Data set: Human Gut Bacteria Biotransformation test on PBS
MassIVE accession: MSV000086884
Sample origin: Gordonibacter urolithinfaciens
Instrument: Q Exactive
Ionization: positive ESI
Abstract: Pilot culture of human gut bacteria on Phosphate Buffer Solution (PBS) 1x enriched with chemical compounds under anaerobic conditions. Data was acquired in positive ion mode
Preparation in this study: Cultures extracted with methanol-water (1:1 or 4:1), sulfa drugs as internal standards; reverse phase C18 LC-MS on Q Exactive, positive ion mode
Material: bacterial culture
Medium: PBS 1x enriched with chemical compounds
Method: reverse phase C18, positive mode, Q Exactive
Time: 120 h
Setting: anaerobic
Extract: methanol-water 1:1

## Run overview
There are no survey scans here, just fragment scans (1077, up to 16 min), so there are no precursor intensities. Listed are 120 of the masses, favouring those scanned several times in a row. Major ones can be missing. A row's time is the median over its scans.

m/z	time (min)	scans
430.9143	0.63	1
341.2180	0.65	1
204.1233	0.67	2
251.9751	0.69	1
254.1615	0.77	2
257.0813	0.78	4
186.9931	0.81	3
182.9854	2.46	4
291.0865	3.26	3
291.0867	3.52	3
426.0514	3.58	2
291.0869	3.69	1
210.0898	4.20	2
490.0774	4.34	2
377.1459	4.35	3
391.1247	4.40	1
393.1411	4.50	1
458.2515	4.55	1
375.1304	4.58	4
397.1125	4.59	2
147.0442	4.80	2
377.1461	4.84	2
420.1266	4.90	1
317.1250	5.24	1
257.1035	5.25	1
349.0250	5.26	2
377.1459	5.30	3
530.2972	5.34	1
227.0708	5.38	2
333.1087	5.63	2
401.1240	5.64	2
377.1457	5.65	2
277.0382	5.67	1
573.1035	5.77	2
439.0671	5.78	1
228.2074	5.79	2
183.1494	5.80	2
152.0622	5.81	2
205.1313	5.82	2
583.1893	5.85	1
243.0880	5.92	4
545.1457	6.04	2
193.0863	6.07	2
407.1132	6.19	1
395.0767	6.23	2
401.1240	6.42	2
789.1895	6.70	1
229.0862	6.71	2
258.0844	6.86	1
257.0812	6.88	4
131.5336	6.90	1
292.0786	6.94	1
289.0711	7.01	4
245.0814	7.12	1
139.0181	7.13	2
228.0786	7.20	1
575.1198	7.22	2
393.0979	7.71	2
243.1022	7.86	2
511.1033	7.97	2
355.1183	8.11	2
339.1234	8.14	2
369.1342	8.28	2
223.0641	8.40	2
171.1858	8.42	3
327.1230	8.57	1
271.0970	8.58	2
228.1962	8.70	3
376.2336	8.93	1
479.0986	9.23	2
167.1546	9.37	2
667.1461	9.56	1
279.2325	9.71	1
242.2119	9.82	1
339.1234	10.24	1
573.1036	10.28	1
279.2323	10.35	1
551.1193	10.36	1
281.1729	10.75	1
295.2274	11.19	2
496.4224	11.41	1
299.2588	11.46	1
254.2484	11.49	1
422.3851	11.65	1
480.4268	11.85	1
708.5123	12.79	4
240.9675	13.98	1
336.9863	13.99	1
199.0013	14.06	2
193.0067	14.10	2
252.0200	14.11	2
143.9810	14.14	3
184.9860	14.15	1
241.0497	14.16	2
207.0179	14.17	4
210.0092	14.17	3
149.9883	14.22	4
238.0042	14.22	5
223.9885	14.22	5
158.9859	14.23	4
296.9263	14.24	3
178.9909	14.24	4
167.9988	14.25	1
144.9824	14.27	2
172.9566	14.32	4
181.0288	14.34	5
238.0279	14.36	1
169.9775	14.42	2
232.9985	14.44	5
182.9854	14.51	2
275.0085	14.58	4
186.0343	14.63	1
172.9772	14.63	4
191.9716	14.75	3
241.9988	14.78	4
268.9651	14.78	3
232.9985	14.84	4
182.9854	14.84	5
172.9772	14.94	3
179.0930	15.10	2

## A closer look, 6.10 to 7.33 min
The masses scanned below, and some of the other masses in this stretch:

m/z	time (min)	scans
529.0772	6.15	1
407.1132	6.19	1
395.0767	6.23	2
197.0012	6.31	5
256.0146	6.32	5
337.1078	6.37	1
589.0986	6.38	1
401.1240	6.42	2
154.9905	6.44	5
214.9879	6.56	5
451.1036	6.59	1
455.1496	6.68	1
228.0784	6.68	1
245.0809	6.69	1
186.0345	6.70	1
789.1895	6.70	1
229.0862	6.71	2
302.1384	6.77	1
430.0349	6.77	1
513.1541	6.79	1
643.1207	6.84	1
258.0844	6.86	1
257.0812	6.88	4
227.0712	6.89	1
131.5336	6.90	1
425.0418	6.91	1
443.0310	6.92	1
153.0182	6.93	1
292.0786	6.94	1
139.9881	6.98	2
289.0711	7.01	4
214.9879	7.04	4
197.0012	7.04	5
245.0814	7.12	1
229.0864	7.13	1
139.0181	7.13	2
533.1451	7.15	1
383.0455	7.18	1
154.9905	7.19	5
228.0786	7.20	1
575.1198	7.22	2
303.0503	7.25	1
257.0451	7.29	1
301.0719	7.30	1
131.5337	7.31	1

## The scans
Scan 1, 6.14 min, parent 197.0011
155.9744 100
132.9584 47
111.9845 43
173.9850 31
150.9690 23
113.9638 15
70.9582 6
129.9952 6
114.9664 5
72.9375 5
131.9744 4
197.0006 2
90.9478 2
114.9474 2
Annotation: Reads as inorganic or metal-containing ion.

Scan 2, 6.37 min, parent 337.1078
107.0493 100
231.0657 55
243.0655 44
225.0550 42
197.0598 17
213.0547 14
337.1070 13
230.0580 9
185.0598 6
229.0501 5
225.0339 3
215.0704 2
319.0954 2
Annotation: The ion is C20H17O5+.
Assigned peaks:
  107.0493 C7H7O+
  185.0598 C12H9O2+
  197.0598 C13H9O2+
  213.0547 C13H9O3+
  225.0550 C14H9O3+
  229.0501 C13H9O4+
  231.0657 C13H11O4+
  243.0655 C14H11O4+
  337.1070 C20H17O5+ (precursor)

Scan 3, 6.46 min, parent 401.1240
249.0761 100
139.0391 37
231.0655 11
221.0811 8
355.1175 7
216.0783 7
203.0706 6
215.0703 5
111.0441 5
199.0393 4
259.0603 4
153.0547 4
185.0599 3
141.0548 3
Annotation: The ion is C21H21O8+.
Assigned peaks:
  111.0441 C6H7O2+
  139.0391 C7H7O3+
  203.0706 C12H11O3+
  215.0703 C13H11O3+
  221.0811 C12H13O4+
  231.0655 C13H11O4+
  249.0761 C13H13O5+
  355.1175 C20H19O6+

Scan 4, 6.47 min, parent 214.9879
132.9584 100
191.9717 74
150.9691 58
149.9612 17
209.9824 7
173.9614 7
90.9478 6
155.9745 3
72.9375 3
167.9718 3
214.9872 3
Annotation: Reads as inorganic or metal-containing ion.

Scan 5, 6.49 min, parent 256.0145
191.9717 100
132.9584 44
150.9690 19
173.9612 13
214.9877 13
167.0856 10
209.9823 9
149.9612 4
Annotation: Reads as inorganic or metal-containing ion.

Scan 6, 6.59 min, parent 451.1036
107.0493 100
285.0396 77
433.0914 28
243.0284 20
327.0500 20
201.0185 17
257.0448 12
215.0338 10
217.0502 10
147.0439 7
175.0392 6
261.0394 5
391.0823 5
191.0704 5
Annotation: Ion formula probably C24H19O9+.
Assigned peaks:
  107.0493 C7H7O+
  147.0439 C9H7O2+
  175.0392 C10H7O3+
  191.0704 C11H11O3+
  215.0338 C12H7O4+
  217.0502 C12H9O4+
  243.0284 C13H7O5+
  257.0448 C14H9O5+
  261.0394 C13H9O6+
  285.0396 C15H9O6+
  327.0500 C17H11O7+
  391.0823 C22H15O7+
  433.0914 C24H17O8+

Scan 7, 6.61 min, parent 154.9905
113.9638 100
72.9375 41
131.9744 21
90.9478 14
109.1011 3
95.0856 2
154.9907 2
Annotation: Reads as inorganic or metal-containing ion.

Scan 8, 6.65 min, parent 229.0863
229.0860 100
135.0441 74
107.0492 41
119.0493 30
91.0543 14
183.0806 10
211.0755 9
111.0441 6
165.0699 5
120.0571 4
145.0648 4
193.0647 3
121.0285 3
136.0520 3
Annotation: [M+H]+ of C14H12O3, probably O=C1C=C(C=Cc2ccc(O)cc2)C=C(O)C1.
Assigned peaks:
  91.0543 C7H7+ benzyl/tropylium
  107.0492 C7H7O+
  111.0441 C6H7O2+
  119.0493 C8H7O+
  135.0441 C8H7O2+
  145.0648 C10H9O+
  165.0699 C13H9+
  183.0806 C13H11O+
  193.0647 C14H9O+
  211.0755 C14H11O2+
  229.0860 C14H13O3+ (precursor)
Structure candidates for C14H12O3 [M+H]+, most likely first:
  O=C1C=C(C=Cc2ccc(O)cc2)C=C(O)C1 0.75
  other 0.25

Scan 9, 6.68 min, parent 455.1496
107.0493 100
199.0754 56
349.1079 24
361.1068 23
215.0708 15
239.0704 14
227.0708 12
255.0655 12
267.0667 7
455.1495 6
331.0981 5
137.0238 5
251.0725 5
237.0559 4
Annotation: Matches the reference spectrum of epsilon-viniferin. Formula C28H22O6, ion [M+H]+, structure Oc1ccc(C=Cc2cc(O)cc3c2C(c2cc(O)cc(O)c2)C(c2ccc(O)cc2)O3)cc1. No standard was run, so an isomer is possible.
Assigned peaks:
  107.0493 C7H7O+
  137.0238 C7H5O3+
  199.0754 C13H11O2+
  215.0708 C13H11O3+
  227.0708 C14H11O3+
  239.0704 C15H11O3+
  255.0655 C15H11O4+
  349.1079 C21H17O5+
  361.1068 C22H17O5+
  455.1495 C28H23O6+ (precursor)

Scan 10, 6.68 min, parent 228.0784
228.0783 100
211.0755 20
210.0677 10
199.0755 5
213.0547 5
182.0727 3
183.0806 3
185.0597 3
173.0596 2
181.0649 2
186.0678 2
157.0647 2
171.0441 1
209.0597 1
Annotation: Likely calcium adduct ion: CaC8H16N2O3+.

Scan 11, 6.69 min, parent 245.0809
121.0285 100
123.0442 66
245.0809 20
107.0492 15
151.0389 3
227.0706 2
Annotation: The ion is C14H13O4+.
Assigned peaks:
  107.0492 C7H7O+
  121.0285 C7H5O2+
  123.0442 C7H7O2+
  245.0809 C14H13O4+ (precursor)

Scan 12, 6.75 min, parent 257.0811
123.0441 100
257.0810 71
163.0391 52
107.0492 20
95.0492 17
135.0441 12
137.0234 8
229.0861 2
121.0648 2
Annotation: Neutral formula C15H12O4 ([M+H]+); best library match Dihydrodaidzein, SMILES O=C1c2ccc(O)cc2OCC1c1ccc(O)cc1.
Assigned peaks:
  95.0492 C6H7O+
  107.0492 C7H7O+
  121.0648 C8H9O+
  123.0441 C7H7O2+
  135.0441 C8H7O2+
  137.0234 C7H5O3+
  163.0391 C9H7O3+
  229.0861 C14H13O3+
  257.0810 C15H13O4+ (precursor)

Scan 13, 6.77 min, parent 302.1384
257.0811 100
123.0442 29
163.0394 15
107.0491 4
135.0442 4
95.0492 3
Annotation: Mass differences fit C2H7N to 257.0811. Ranked ion formulas (unconfirmed): C17H20NO4+, score 0.64. Top candidate: [M+H]+ of C17H19NO4. If C17H20NO4+: assigned ions: 257.0811 C15H13O4+, 163.0394 C9H7O3+, 123.0442 C7H7O2+, 107.0491 C7H7O+. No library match.

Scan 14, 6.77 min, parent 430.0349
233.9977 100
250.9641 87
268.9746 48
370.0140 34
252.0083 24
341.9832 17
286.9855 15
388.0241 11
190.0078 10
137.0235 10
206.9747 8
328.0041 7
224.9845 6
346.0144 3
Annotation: Mass differences fit C2H2O to 388.0241, C2H4O2 to 370.0140. Formula: undetermined. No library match.

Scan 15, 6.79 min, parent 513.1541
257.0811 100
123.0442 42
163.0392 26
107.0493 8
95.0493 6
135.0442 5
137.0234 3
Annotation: The ion is C30H25O8+.
Assigned peaks:
  95.0493 C6H7O+
  107.0493 C7H7O+
  123.0442 C7H7O2+
  135.0442 C8H7O2+
  163.0392 C9H7O3+
  257.0811 C15H13O4+

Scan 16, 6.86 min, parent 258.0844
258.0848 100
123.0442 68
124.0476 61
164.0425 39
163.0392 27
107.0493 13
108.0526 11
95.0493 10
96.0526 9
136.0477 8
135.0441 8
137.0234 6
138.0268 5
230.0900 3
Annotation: Ion formula probably C15H13O4+. The selected precursor is its M+1 isotope peak.

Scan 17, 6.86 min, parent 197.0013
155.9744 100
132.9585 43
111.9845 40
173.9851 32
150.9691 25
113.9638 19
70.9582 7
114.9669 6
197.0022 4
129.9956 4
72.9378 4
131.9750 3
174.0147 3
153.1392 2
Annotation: Reads as inorganic or metal-containing ion.

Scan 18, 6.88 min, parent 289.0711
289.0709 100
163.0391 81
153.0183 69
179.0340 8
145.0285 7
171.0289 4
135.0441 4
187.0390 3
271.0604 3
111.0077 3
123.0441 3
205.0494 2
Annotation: Likely Eriodictyol, O=C1CC(c2ccc(O)c(O)c2)Oc2cc(O)cc(O)c21 or a close isomer (C15H12O6, [M+H]+).
Assigned peaks:
  135.0441 C8H7O2+
  145.0285 C9H5O2+
  153.0183 C7H5O4+
  163.0391 C9H7O3+
  171.0289 C7H7O5+
  179.0340 C9H7O4+
  187.0390 C11H7O3+
  271.0604 C15H11O5+
  289.0709 C15H13O6+ (precursor)
Structure candidates for C15H12O6 [M+H]+, most likely first:
  Eriodictyol, O=C1CC(c2ccc(O)c(O)c2)Oc2cc(O)cc(O)c21 0.47
  2',3,4,4',6'-pentahydroxychalcone, O=C(C=Cc1ccc(O)c(O)c1)c1c(O)cc(O)cc1O 0.22
  other 0.31

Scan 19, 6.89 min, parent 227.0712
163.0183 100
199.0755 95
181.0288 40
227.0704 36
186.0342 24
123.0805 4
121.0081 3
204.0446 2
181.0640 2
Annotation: Ion formula probably C14H11O3+.
Assigned peaks:
  199.0755 C13H11O2+
  227.0704 C14H11O3+ (precursor)
Structure candidates for C14H10O3 [M+H]+, most likely first:
  Dithranol, O=C1c2c(O)cccc2Cc2cccc(O)c21 0.42
  other 0.58

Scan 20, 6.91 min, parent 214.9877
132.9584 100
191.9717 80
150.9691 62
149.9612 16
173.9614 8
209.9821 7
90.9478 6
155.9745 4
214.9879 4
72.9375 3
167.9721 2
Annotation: Reads as inorganic or metal-containing ion.

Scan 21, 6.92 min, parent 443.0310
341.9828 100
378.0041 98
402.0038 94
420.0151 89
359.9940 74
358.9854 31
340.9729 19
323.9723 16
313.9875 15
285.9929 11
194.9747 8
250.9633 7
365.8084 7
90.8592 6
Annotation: Mass differences fit C5H7NO3 to 313.9875. Formula: undetermined. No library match.

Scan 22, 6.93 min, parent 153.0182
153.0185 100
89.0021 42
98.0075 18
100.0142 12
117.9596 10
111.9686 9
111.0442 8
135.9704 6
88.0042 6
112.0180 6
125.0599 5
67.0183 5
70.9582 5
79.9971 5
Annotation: Mass differences fit CH2O2 + H2O to 89.0021, C3H2O3 to 67.0183. Formula: undetermined. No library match.

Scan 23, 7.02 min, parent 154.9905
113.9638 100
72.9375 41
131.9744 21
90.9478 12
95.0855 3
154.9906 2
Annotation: Reads as inorganic or metal-containing ion.

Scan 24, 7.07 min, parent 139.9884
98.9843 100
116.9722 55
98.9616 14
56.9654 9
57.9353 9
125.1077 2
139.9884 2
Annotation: Reads as inorganic or metal-containing ion.

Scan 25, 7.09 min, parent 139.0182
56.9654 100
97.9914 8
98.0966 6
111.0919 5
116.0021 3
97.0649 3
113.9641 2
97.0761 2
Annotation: Likely calcium adduct ion: CaC4H7N2O+. This scan alone may not settle the call.

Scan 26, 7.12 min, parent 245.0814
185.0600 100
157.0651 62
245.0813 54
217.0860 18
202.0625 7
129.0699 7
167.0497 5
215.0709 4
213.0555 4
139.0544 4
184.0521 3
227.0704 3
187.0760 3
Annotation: Ion C14H13O4+, likely [M+H]+ of C14H12O4; structure open.
Assigned peaks:
  129.0699 C10H9+
  157.0651 C11H9O+
  167.0497 C12H7O+
  185.0600 C12H9O2+
  213.0555 C13H9O3+
  215.0709 C13H11O3+
  217.0860 C13H13O3+
  245.0813 C14H13O4+ (precursor)
Structure candidates for C14H12O4 [M+H]+, most likely first:
  COc1cc(-c2ccc(O)c(C=O)c2)ccc1O (in silico) 0.05
  2-hydroxy-5-(4-hydroxyphenyl)-3-methoxybenzaldehyde, COc1cc(-c2ccc(O)cc2)cc(C=O)c1O 0.05
  other 0.90

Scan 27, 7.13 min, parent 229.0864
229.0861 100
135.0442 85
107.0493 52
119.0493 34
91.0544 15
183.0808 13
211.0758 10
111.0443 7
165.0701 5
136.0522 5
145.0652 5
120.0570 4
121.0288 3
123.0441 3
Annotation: [M+H]+ of C14H12O3, probably O=C1C=C(C=Cc2ccc(O)cc2)C=C(O)C1.
Assigned peaks:
  91.0544 C7H7+ benzyl/tropylium
  107.0493 C7H7O+
  111.0443 C6H7O2+
  119.0493 C8H7O+
  135.0442 C8H7O2+
  145.0652 C10H9O+
  165.0701 C13H9+
  183.0808 C13H11O+
  211.0758 C14H11O2+
  229.0861 C14H13O3+ (precursor)
Structure candidates for C14H12O3 [M+H]+, most likely first:
  O=C1C=C(C=Cc2ccc(O)cc2)C=C(O)C1 0.75
  other 0.25

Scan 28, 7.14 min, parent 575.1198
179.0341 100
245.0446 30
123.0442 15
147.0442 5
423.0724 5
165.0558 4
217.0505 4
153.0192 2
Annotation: Ion C30H23O12+, likely [M+H]+ of C30H22O12; structure open.
Assigned peaks:
  123.0442 C7H7O2+
  147.0442 C9H7O2+
  165.0558 C9H9O3+
  179.0341 C9H7O4+
  245.0446 C13H9O5+
  423.0724 C22H15O9+

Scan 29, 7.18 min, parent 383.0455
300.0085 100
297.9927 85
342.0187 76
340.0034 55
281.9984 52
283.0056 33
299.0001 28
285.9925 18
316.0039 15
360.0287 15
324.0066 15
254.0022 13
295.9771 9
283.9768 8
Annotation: Mass differences fit C5H7NO3 to 254.0022. Ranked ion formulas (unconfirmed): C17H11N4O5S+, score 0.11. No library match.

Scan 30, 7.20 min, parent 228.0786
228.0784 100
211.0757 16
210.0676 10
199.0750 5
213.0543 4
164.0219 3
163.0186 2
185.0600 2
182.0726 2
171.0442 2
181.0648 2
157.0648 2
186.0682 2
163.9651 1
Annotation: Likely calcium adduct ion: CaC8H16N2O3+.

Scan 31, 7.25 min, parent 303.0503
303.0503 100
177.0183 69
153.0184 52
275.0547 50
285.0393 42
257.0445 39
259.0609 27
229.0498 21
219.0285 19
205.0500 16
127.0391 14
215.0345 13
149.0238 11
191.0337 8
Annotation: The ion is C15H11O7+.
Assigned peaks:
  149.0238 C8H5O3+
  153.0184 C7H5O4+
  177.0183 C9H5O4+
  191.0337 C10H7O4+
  205.0500 C11H9O4+
  215.0345 C12H7O4+
  219.0285 C11H7O5+
  229.0498 C13H9O4+
  257.0445 C14H9O5+
  259.0609 C14H11O5+
  275.0547 C14H11O6+
  285.0393 C15H9O6+
  303.0503 C15H11O7+ (precursor)

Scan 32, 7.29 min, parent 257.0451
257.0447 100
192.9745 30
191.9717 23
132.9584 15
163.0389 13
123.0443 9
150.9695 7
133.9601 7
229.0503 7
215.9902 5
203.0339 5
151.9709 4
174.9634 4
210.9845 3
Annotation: Reads as inorganic or metal-containing ion.

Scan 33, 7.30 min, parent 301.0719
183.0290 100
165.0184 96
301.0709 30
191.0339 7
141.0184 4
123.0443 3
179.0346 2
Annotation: The ion is C16H13O6+.
Assigned peaks:
  141.0184 C6H5O4+
  165.0184 C8H5O4+
  183.0290 C8H7O5+
  191.0339 C10H7O4+
  301.0709 C16H13O6+ (precursor)

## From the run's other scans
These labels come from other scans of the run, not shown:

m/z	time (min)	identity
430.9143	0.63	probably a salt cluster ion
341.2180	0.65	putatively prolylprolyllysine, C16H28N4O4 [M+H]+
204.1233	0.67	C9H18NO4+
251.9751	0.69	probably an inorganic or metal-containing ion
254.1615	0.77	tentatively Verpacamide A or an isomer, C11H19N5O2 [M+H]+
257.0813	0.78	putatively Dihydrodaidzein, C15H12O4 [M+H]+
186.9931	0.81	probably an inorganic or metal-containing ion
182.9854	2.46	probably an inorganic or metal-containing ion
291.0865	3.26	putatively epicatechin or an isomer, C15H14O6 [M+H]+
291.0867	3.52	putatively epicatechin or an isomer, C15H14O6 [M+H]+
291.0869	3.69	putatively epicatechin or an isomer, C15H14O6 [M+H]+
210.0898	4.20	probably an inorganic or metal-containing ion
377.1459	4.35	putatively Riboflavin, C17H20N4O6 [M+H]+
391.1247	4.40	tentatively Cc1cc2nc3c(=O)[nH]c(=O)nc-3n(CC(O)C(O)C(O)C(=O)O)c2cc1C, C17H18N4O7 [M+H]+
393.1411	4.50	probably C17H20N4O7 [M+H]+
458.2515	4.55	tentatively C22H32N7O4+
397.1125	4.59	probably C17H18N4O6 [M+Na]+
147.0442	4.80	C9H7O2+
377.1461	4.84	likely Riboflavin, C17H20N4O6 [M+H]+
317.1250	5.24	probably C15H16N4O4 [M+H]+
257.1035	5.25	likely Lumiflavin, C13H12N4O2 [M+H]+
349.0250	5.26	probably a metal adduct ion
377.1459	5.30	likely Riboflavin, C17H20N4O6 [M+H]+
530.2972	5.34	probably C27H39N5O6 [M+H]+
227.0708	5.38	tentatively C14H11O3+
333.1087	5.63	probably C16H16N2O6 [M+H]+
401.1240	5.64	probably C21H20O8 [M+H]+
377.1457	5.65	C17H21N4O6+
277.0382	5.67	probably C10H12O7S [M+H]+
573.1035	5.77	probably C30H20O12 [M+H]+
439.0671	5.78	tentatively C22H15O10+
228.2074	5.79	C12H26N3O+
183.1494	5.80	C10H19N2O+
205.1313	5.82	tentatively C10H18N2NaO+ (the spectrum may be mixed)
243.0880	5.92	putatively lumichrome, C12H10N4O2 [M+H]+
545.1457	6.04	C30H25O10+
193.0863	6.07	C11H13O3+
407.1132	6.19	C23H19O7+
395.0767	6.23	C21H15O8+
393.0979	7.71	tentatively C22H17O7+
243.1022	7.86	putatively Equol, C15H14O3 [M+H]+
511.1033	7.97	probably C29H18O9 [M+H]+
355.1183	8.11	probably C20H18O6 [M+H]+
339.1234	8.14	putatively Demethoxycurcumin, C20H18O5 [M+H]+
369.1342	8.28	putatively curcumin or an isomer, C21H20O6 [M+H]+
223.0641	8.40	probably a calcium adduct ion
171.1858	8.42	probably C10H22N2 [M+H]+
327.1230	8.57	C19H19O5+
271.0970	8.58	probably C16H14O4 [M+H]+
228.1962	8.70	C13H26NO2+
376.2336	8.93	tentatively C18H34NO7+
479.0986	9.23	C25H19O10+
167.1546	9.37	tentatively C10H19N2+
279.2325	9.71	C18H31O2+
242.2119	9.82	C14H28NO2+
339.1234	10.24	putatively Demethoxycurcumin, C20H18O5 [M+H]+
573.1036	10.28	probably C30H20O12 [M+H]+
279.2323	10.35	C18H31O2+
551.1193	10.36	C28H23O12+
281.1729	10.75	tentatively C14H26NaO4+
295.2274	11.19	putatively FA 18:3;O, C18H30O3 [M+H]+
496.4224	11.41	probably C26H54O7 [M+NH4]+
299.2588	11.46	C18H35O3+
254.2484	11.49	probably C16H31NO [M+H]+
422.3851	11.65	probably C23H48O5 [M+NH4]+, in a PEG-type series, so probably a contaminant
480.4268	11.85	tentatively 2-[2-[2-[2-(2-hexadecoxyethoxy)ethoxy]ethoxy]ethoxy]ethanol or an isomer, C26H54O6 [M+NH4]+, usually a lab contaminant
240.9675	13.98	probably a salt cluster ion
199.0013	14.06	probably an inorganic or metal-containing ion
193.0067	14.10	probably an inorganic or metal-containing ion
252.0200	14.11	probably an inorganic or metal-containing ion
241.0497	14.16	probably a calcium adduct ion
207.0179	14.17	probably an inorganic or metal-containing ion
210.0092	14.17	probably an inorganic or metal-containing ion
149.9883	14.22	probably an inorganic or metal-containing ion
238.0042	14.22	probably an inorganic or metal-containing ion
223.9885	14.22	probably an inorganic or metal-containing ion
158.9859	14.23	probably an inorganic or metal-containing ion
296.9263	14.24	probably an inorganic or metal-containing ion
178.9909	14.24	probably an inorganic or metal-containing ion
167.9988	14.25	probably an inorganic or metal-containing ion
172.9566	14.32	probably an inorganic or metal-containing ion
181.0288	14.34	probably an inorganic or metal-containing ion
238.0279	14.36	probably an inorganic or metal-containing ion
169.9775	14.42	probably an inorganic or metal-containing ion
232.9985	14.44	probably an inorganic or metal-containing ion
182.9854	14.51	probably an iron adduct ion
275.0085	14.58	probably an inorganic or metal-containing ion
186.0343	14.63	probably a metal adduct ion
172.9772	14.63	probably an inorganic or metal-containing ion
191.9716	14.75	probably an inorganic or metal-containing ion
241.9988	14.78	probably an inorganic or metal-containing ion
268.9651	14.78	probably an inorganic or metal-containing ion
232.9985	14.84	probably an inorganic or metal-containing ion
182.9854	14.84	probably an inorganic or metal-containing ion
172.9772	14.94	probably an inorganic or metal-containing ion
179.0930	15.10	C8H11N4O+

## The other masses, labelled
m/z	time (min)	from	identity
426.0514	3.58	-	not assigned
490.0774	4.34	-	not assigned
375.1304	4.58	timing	probably [M+H]+ of the molecule that gives 397.1125 (C17H18N4O6)
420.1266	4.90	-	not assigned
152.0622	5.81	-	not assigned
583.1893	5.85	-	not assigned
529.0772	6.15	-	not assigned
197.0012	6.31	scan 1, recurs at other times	probably an inorganic or metal-containing ion (perhaps background, or a peak's tail)
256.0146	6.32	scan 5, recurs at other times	probably an inorganic or metal-containing ion (perhaps background, or a peak's tail)
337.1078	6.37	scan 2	C20H17O5+
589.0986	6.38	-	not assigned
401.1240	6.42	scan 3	C21H21O8+
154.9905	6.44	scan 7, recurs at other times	probably an inorganic or metal-containing ion (perhaps background, or a peak's tail)
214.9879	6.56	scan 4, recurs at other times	probably an inorganic or metal-containing ion (perhaps background, or a peak's tail)
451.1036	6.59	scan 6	tentatively C24H19O9+
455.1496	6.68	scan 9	putatively epsilon-viniferin, C28H22O6 [M+H]+
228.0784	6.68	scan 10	probably a calcium adduct ion
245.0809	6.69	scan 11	C14H13O4+
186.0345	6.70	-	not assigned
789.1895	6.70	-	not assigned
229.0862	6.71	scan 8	likely O=C1C=C(C=Cc2ccc(O)cc2)C=C(O)C1, C14H12O3 [M+H]+
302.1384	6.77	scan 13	not assigned
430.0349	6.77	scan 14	not assigned
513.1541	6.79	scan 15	C30H25O8+
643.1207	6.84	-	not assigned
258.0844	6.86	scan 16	perhaps an isotope peak of C15H13O4+
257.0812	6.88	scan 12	putatively Dihydrodaidzein, C15H12O4 [M+H]+
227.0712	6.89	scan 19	tentatively C14H11O3+
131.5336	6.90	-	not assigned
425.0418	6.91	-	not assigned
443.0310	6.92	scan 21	not assigned
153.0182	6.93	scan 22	not assigned
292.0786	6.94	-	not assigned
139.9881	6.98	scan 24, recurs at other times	probably an inorganic or metal-containing ion (perhaps background, or a peak's tail)
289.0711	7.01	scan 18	likely Eriodictyol or an isomer, C15H12O6 [M+H]+
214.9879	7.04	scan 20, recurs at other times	probably an inorganic or metal-containing ion (perhaps background, or a peak's tail)
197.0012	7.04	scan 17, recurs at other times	probably an inorganic or metal-containing ion (perhaps background, or a peak's tail)
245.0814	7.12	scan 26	probably C14H12O4 [M+H]+
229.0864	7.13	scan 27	likely O=C1C=C(C=Cc2ccc(O)cc2)C=C(O)C1, C14H12O3 [M+H]+
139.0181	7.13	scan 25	probably a calcium adduct ion
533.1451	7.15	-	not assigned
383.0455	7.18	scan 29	not assigned
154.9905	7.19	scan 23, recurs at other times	probably an inorganic or metal-containing ion (perhaps background, or a peak's tail)
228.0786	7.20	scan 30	probably a calcium adduct ion
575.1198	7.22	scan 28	probably C30H22O12 [M+H]+
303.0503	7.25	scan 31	C15H11O7+
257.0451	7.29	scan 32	probably an inorganic or metal-containing ion
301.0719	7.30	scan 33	C16H13O6+
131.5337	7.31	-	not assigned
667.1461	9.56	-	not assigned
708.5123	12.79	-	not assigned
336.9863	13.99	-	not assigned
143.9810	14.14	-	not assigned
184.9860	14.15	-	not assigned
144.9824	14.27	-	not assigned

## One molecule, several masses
- At 4.59 min, 2 masses probably come from one molecule, C17H18N4O6: 397.1125 [M+Na]+ and 375.1304 [M+H]+.